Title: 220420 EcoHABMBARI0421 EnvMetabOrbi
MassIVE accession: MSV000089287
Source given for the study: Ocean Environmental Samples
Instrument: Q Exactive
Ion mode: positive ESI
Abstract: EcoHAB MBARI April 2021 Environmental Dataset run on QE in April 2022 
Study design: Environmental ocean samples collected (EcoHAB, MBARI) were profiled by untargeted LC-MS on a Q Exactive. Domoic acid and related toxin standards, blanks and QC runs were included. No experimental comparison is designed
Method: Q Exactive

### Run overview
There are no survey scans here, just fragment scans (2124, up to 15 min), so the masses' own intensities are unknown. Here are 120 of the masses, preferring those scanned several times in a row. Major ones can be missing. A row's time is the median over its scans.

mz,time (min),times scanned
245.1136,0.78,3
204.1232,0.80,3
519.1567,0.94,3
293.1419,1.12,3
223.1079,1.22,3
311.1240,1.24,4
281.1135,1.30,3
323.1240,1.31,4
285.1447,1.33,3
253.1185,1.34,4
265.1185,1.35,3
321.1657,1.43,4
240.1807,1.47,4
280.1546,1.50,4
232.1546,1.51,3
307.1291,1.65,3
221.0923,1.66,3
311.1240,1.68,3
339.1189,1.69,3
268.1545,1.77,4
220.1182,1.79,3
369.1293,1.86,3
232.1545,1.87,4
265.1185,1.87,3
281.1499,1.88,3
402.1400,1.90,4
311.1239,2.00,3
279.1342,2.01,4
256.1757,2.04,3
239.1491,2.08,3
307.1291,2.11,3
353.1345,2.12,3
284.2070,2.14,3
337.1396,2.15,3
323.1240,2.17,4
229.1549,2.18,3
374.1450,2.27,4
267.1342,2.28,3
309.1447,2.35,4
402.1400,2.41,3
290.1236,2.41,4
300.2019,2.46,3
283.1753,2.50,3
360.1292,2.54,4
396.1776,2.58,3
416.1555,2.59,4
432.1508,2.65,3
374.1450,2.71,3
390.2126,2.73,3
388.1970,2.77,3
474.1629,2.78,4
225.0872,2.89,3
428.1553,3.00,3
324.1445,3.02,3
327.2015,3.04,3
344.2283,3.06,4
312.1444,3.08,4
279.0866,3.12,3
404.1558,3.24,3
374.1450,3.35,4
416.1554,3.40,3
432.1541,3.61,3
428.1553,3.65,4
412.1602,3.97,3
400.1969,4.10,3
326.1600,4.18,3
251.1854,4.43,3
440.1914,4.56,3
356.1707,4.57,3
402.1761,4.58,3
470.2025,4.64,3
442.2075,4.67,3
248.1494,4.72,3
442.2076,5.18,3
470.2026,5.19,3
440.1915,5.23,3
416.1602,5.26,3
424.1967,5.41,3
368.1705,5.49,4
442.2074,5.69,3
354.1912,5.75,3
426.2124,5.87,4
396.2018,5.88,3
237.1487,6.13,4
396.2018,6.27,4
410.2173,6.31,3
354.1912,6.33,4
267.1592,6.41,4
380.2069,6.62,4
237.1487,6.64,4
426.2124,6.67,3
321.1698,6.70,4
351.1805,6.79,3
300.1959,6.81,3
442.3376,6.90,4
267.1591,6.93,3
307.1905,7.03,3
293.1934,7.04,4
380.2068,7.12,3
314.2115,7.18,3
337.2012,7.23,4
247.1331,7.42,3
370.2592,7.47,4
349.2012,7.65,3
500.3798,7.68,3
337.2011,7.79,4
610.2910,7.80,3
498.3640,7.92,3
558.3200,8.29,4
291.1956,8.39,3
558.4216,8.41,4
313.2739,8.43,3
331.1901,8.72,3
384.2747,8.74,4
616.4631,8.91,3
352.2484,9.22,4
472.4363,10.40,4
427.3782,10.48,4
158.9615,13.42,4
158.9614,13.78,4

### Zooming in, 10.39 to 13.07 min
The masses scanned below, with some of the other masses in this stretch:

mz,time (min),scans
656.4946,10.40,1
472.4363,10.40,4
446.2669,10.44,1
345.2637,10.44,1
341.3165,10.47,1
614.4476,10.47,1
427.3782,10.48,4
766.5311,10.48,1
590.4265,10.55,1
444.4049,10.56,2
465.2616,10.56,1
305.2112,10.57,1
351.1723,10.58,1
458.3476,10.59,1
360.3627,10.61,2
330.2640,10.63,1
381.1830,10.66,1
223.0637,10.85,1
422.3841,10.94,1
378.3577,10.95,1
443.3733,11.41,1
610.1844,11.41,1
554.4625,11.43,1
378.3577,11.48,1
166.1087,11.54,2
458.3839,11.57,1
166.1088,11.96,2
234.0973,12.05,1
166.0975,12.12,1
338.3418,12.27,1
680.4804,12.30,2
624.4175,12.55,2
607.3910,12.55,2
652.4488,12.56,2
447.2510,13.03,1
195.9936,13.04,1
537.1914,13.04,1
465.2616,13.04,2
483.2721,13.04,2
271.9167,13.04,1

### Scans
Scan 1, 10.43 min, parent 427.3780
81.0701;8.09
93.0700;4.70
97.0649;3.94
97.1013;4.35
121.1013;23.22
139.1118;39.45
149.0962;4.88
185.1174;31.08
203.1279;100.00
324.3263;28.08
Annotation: Likely formula C26H50O4 ([M+H]+, ion C26H51O4+). Estimated probability 0.99.
Chance of each structure for C26H50O4 [M+H]+:
- bis (2ethylhexyl) sebacate, CCCCC(CC)COC(=O)CCCCCCCCC(=O)OCC(CC)CCCC: 23%
- Dioctyl sebacate, CCCCCCCCOC(=O)CCCCCCCCC(=O)OCCCCCCCC: 9%
- 10-O-(2-ethylhexyl) 1-O-octyl decanedioate, CCCCCCCCOC(=O)CCCCCCCCC(=O)OCC(CC)CCCC: 5%
- bis(6-methylheptyl) decanedioate, CC(C)CCCCCOC(=O)CCCCCCCCC(=O)OCCCCCC(C)C: 4%
- not listed: 59%
Fragment ions:
- m/z 203.1279 C10H19O4+
- m/z 185.1174 C10H17O3+
- m/z 149.0962 C10H13O+
- m/z 139.1118 C9H15O+
- m/z 121.1013 C9H13+
- m/z 97.1013 C7H13+
- m/z 93.0700 C7H9+
- m/z 81.0701 C6H9+

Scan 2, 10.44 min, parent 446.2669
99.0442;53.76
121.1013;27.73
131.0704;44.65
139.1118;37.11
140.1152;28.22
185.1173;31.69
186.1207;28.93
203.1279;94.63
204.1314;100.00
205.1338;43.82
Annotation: Small ions: 139.1118 C9H15O+, 131.0704 C6H11O3+, 121.1013 C9H13+, 99.0442 C5H7O2+. No confident formula. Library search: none.

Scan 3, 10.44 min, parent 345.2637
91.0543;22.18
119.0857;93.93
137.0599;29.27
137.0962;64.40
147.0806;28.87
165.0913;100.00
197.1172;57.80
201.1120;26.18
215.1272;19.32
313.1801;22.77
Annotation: Likely formula C19H36O5 ([M+H]+, ion C19H37O5+). Estimated probability 0.96.
Fragment ions:
- m/z 215.1272 C11H19O4+
- m/z 201.1120 C10H17O4+
- m/z 165.0913 C10H13O2+
- m/z 147.0806 C10H11O+
- m/z 137.0962 C9H13O+
- m/z 137.0599 C8H9O2+
- m/z 119.0857 C9H11+
- m/z 91.0543 C7H7+

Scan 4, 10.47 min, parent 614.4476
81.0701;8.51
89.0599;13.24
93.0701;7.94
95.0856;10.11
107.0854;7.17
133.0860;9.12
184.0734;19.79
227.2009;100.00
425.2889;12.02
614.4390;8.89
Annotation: Likely formula C30H60O11 ([M+NH4]+, ion C30H64NO11+). Estimated probability 0.96.
Chance of each structure for C30H60O11 [M+NH4]+:
- CCCCCCCCCCCC(=O)OCCOCCOCCOCCOCCOCCOCCOCCOCCO: 50%
- not listed: 50%
Fragment ions:
- m/z 227.2009 C14H27O2+
- m/z 133.0860 C6H13O3+
- m/z 107.0854 C8H11+
- m/z 95.0856 C7H11+
- m/z 93.0701 C7H9+
- m/z 89.0599 C4H9O2+
- m/z 81.0701 C6H9+

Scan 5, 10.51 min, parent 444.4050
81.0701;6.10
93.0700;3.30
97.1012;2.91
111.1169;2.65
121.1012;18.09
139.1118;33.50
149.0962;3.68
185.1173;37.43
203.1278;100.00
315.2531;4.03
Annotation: Elutes with scan 1, and the two masses fit one molecule, C26H50O4, as [M+H]+ there and [M+NH4]+ here. The ion is then C26H54NO4+.
Fragment ions:
- m/z 315.2531 C18H35O4+
- m/z 203.1278 C10H19O4+
- m/z 185.1173 C10H17O3+
- m/z 139.1118 C9H15O+
- m/z 121.1012 C9H13+
- m/z 81.0701 C6H9+

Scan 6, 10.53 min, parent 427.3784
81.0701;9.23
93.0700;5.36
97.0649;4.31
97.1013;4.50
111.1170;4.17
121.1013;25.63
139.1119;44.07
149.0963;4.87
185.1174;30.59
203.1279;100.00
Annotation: Likely formula C26H50O4 ([M+H]+, ion C26H51O4+). Estimated probability 0.99. Likely class: Fatty Acyls.
Chance of each structure for C26H50O4 [M+H]+:
- bis (2ethylhexyl) sebacate, CCCCC(CC)COC(=O)CCCCCCCCC(=O)OCC(CC)CCCC: 23%
- Dioctyl sebacate, CCCCCCCCOC(=O)CCCCCCCCC(=O)OCCCCCCCC: 9%
- 10-O-(2-ethylhexyl) 1-O-octyl decanedioate, CCCCCCCCOC(=O)CCCCCCCCC(=O)OCC(CC)CCCC: 5%
- bis(6-methylheptyl) decanedioate, CC(C)CCCCCOC(=O)CCCCCCCCC(=O)OCCCCCC(C)C: 4%
- not listed: 59%
Fragment ions:
- m/z 203.1279 C10H19O4+
- m/z 185.1174 C10H17O3+
- m/z 149.0963 C10H13O+
- m/z 139.1119 C9H15O+
- m/z 121.1013 C9H13+
- m/z 111.1170 C8H15+
- m/z 97.1013 C7H13+
- m/z 97.0649 C6H9O+
- m/z 93.0700 C7H9+
- m/z 81.0701 C6H9+

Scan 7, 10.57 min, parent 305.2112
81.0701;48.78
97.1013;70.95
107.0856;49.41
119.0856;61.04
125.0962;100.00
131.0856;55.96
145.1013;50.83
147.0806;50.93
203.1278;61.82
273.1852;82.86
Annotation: Composition C19H29O3+; not identified further. Estimated probability 1.00.
Fragment ions:
- m/z 273.1852 C18H25O2+
- m/z 147.0806 C10H11O+
- m/z 145.1013 C11H13+
- m/z 131.0856 C10H11+
- m/z 125.0962 C8H13O+
- m/z 119.0856 C9H11+
- m/z 107.0856 C8H11+
- m/z 97.1013 C7H13+
- m/z 81.0701 C6H9+

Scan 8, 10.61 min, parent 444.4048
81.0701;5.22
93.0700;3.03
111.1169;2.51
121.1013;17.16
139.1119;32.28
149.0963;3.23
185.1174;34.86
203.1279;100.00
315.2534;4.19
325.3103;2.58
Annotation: Elutes with scan 1, and the two masses fit one molecule, C26H50O4, as [M+H]+ there and [M+NH4]+ here. That would make the ion C26H54NO4+.
Chance of each structure for C26H50O4 [M+NH4]+:
- bis (2ethylhexyl) sebacate, CCCCC(CC)COC(=O)CCCCCCCCC(=O)OCC(CC)CCCC: 22%
- Dioctyl sebacate, CCCCCCCCOC(=O)CCCCCCCCC(=O)OCCCCCCCC: 8%
- not listed: 70%
Fragment ions:
- m/z 315.2534 C18H35O4+
- m/z 203.1279 C10H19O4+
- m/z 185.1174 C10H17O3+
- m/z 139.1119 C9H15O+
- m/z 121.1013 C9H13+
- m/z 81.0701 C6H9+

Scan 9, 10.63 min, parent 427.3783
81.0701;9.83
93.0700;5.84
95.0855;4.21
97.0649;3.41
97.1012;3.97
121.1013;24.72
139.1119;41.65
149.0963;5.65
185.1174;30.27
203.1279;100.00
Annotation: Likely formula C26H50O4 ([M+H]+, ion C26H51O4+). Estimated probability 0.99.
Chance of each structure for C26H50O4 [M+H]+:
- bis (2ethylhexyl) sebacate, CCCCC(CC)COC(=O)CCCCCCCCC(=O)OCC(CC)CCCC: 23%
- Dioctyl sebacate, CCCCCCCCOC(=O)CCCCCCCCC(=O)OCCCCCCCC: 9%
- 10-O-(2-ethylhexyl) 1-O-octyl decanedioate, CCCCCCCCOC(=O)CCCCCCCCC(=O)OCC(CC)CCCC: 5%
- bis(6-methylheptyl) decanedioate, CC(C)CCCCCOC(=O)CCCCCCCCC(=O)OCCCCCC(C)C: 4%
- not listed: 59%
Fragment ions:
- m/z 203.1279 C10H19O4+
- m/z 185.1174 C10H17O3+
- m/z 149.0963 C10H13O+
- m/z 139.1119 C9H15O+
- m/z 121.1013 C9H13+
- m/z 95.0855 C7H11+
- m/z 93.0700 C7H9+
- m/z 81.0701 C6H9+

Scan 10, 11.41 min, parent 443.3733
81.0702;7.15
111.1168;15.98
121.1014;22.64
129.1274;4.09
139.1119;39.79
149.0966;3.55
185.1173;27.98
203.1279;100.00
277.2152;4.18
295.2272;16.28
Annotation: Likely formula C26H50O5 ([M+H]+, ion C26H51O5+). Estimated probability 0.95.
Fragment ions:
- m/z 203.1279 C10H19O4+
- m/z 185.1173 C10H17O3+
- m/z 139.1119 C9H15O+
- m/z 129.1274 C8H17O+
- m/z 121.1014 C9H13+
- m/z 111.1168 C8H15+
- m/z 81.0702 C6H9+

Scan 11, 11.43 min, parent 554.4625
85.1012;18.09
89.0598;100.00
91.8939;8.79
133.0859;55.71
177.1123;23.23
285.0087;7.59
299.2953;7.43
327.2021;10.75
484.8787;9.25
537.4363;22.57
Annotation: Likely formula C29H60O8 ([M+NH4]+, ion C29H64NO8+). Estimated probability 0.94.
Chance of each structure for C29H60O8 [M+NH4]+:
- CCCCCCCCCCCCCCCOCCOCCOCCOCCOCCOCCOCCO: 48%
- not listed: 52%
Fragment ions:
- m/z 537.4363 C29H61O8+
- m/z 327.2021 C14H31O8+
- m/z 299.2953 C19H39O2+
- m/z 85.1012 C6H13+

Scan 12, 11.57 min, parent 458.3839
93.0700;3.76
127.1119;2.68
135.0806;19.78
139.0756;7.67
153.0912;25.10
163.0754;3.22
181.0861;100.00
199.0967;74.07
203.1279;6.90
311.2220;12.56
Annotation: Composition C26H52NO5+; not identified further. Estimated probability 0.98.
Fragment ions:
- m/z 203.1279 C10H19O4+
- m/z 199.0967 C10H15O4+
- m/z 181.0861 C10H13O3+
- m/z 153.0912 C9H13O2+
- m/z 139.0756 C8H11O2+
- m/z 135.0806 C9H11O+

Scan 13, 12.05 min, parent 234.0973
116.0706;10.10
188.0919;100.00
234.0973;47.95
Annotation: Likely formula C9H15NO6 ([M+H]+, ion C9H16NO6+). Estimated probability 0.92.
Chance of each structure for C9H15NO6 [M+H]+:
- 3-[bis(2-carboxyethyl)amino]propanoic acid, O=C(O)CCN(CCC(=O)O)CCC(=O)O: 15%
- not listed: 85%
Fragment ions:
- m/z 234.0973 C9H16NO6+ precursor
- m/z 188.0919 C8H14NO4+
- m/z 116.0706 C5H10NO2+

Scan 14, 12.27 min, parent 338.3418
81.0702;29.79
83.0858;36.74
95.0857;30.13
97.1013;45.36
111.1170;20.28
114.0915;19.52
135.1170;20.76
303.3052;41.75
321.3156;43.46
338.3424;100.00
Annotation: Likely formula C22H43NO ([M+H]+, ion C22H44NO+). Estimated probability 0.96.
Fragment ions:
- m/z 338.3424 C22H44NO+ precursor
- m/z 321.3156 C22H41O+
- m/z 303.3052 C22H39+
- m/z 135.1170 C10H15+
- m/z 114.0915 C6H12NO+
- m/z 111.1170 C8H15+
- m/z 97.1013 C7H13+
- m/z 95.0857 C7H11+
- m/z 83.0858 C6H11+
- m/z 81.0702 C6H9+

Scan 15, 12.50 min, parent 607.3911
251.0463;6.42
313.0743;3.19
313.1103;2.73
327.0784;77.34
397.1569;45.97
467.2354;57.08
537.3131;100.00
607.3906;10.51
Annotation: Likely formula C38H55O4P ([M+H]+, ion C38H56O4P+). Estimated probability 0.87.
Chance of each structure for C38H55O4P [M+H]+:
- CCC(C)(C)c1ccc(OP(=O)(Oc2ccccc2)Oc2ccc(C(C)(C)CC)cc2C(C)(C)CC)c(C(C)(C)CC)c1 (in silico): 10%
- CCC(C)(C)c1ccc(OP(=O)(Oc2ccc(C(C)(C)CC)cc2)Oc2ccc(C(C)(C)CC)cc2C(C)(C)CC)cc1 (in silico): 6%
- not listed: 84%
Fragment ions:
- m/z 607.3906 C38H56O4P+ precursor
- m/z 537.3131 C33H46O4P+
- m/z 467.2354 C28H36O4P+
- m/z 397.1569 C23H26O4P+
- m/z 327.0784 C18H16O4P+
- m/z 251.0463 C12H12O4P+

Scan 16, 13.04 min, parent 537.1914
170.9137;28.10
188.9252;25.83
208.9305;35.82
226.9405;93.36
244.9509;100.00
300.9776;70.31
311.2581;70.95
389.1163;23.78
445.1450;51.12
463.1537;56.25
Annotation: No confident formula. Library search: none.

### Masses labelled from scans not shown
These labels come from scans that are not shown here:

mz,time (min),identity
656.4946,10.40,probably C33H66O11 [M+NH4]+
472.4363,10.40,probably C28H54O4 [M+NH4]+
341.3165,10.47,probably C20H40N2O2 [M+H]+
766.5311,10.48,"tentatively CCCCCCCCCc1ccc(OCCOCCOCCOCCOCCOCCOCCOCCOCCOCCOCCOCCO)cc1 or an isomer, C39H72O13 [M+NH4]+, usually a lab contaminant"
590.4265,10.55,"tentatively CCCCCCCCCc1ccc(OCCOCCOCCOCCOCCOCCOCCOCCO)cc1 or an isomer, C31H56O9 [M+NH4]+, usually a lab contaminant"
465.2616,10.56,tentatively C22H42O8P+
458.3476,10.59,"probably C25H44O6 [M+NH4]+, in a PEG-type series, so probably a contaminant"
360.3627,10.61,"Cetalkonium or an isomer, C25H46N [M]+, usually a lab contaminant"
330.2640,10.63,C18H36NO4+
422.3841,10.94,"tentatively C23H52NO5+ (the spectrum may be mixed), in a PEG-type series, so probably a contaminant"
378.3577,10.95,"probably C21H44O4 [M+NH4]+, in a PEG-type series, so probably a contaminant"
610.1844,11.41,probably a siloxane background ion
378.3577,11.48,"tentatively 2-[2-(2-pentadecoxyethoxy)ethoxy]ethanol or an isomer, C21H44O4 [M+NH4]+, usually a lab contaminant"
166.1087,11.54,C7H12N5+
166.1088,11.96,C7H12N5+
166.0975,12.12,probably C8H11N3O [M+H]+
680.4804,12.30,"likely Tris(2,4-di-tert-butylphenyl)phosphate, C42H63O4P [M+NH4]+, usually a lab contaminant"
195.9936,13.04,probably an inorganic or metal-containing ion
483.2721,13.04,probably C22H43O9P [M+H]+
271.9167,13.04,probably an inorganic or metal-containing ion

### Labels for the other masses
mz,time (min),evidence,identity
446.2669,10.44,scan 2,unknown
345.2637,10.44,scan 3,probably C19H36O5 [M+H]+
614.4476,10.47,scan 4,probably C30H60O11 [M+NH4]+
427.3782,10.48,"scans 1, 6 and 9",probably C26H50O4 [M+H]+
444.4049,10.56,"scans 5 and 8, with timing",probably [M+NH4]+ of the molecule that gives 427.3782 (C26H50O4)
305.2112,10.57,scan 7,C19H29O3+
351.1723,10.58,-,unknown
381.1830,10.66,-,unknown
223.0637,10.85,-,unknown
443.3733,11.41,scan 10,probably C26H50O5 [M+H]+
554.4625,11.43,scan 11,"probably C29H60O8 [M+NH4]+, in a PEG-type series, so probably a contaminant"
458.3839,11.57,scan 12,C26H52NO5+
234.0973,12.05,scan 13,probably C9H15NO6 [M+H]+
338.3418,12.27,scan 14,probably C22H43NO [M+H]+
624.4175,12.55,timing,probably [M+NH4]+ of the molecule that gives 607.3910 (C38H55O4P)
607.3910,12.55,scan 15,probably C38H55O4P [M+H]+
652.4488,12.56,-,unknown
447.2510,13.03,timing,probably [M+H-2H2O]+ of the molecule that gives 483.2721 (C22H43O9P)
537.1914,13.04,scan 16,unknown
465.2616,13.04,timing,probably [M+H-H2O]+ of the molecule that gives 483.2721 (C22H43O9P)

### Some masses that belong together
- At 10.48 min, 2 masses probably come from one molecule, C26H50O4: 427.3782 [M+H]+ and 444.4049 [M+NH4]+.
- At 12.55 min, 2 masses probably come from one molecule, C38H55O4P: 607.3910 [M+H]+ and 624.4175 [M+NH4]+.
- At 13.04 min, 3 masses probably come from one molecule, C22H43O9P: 483.2721 [M+H]+, 465.2616 [M+H-H2O]+ and 447.2510 [M+H-2H2O]+.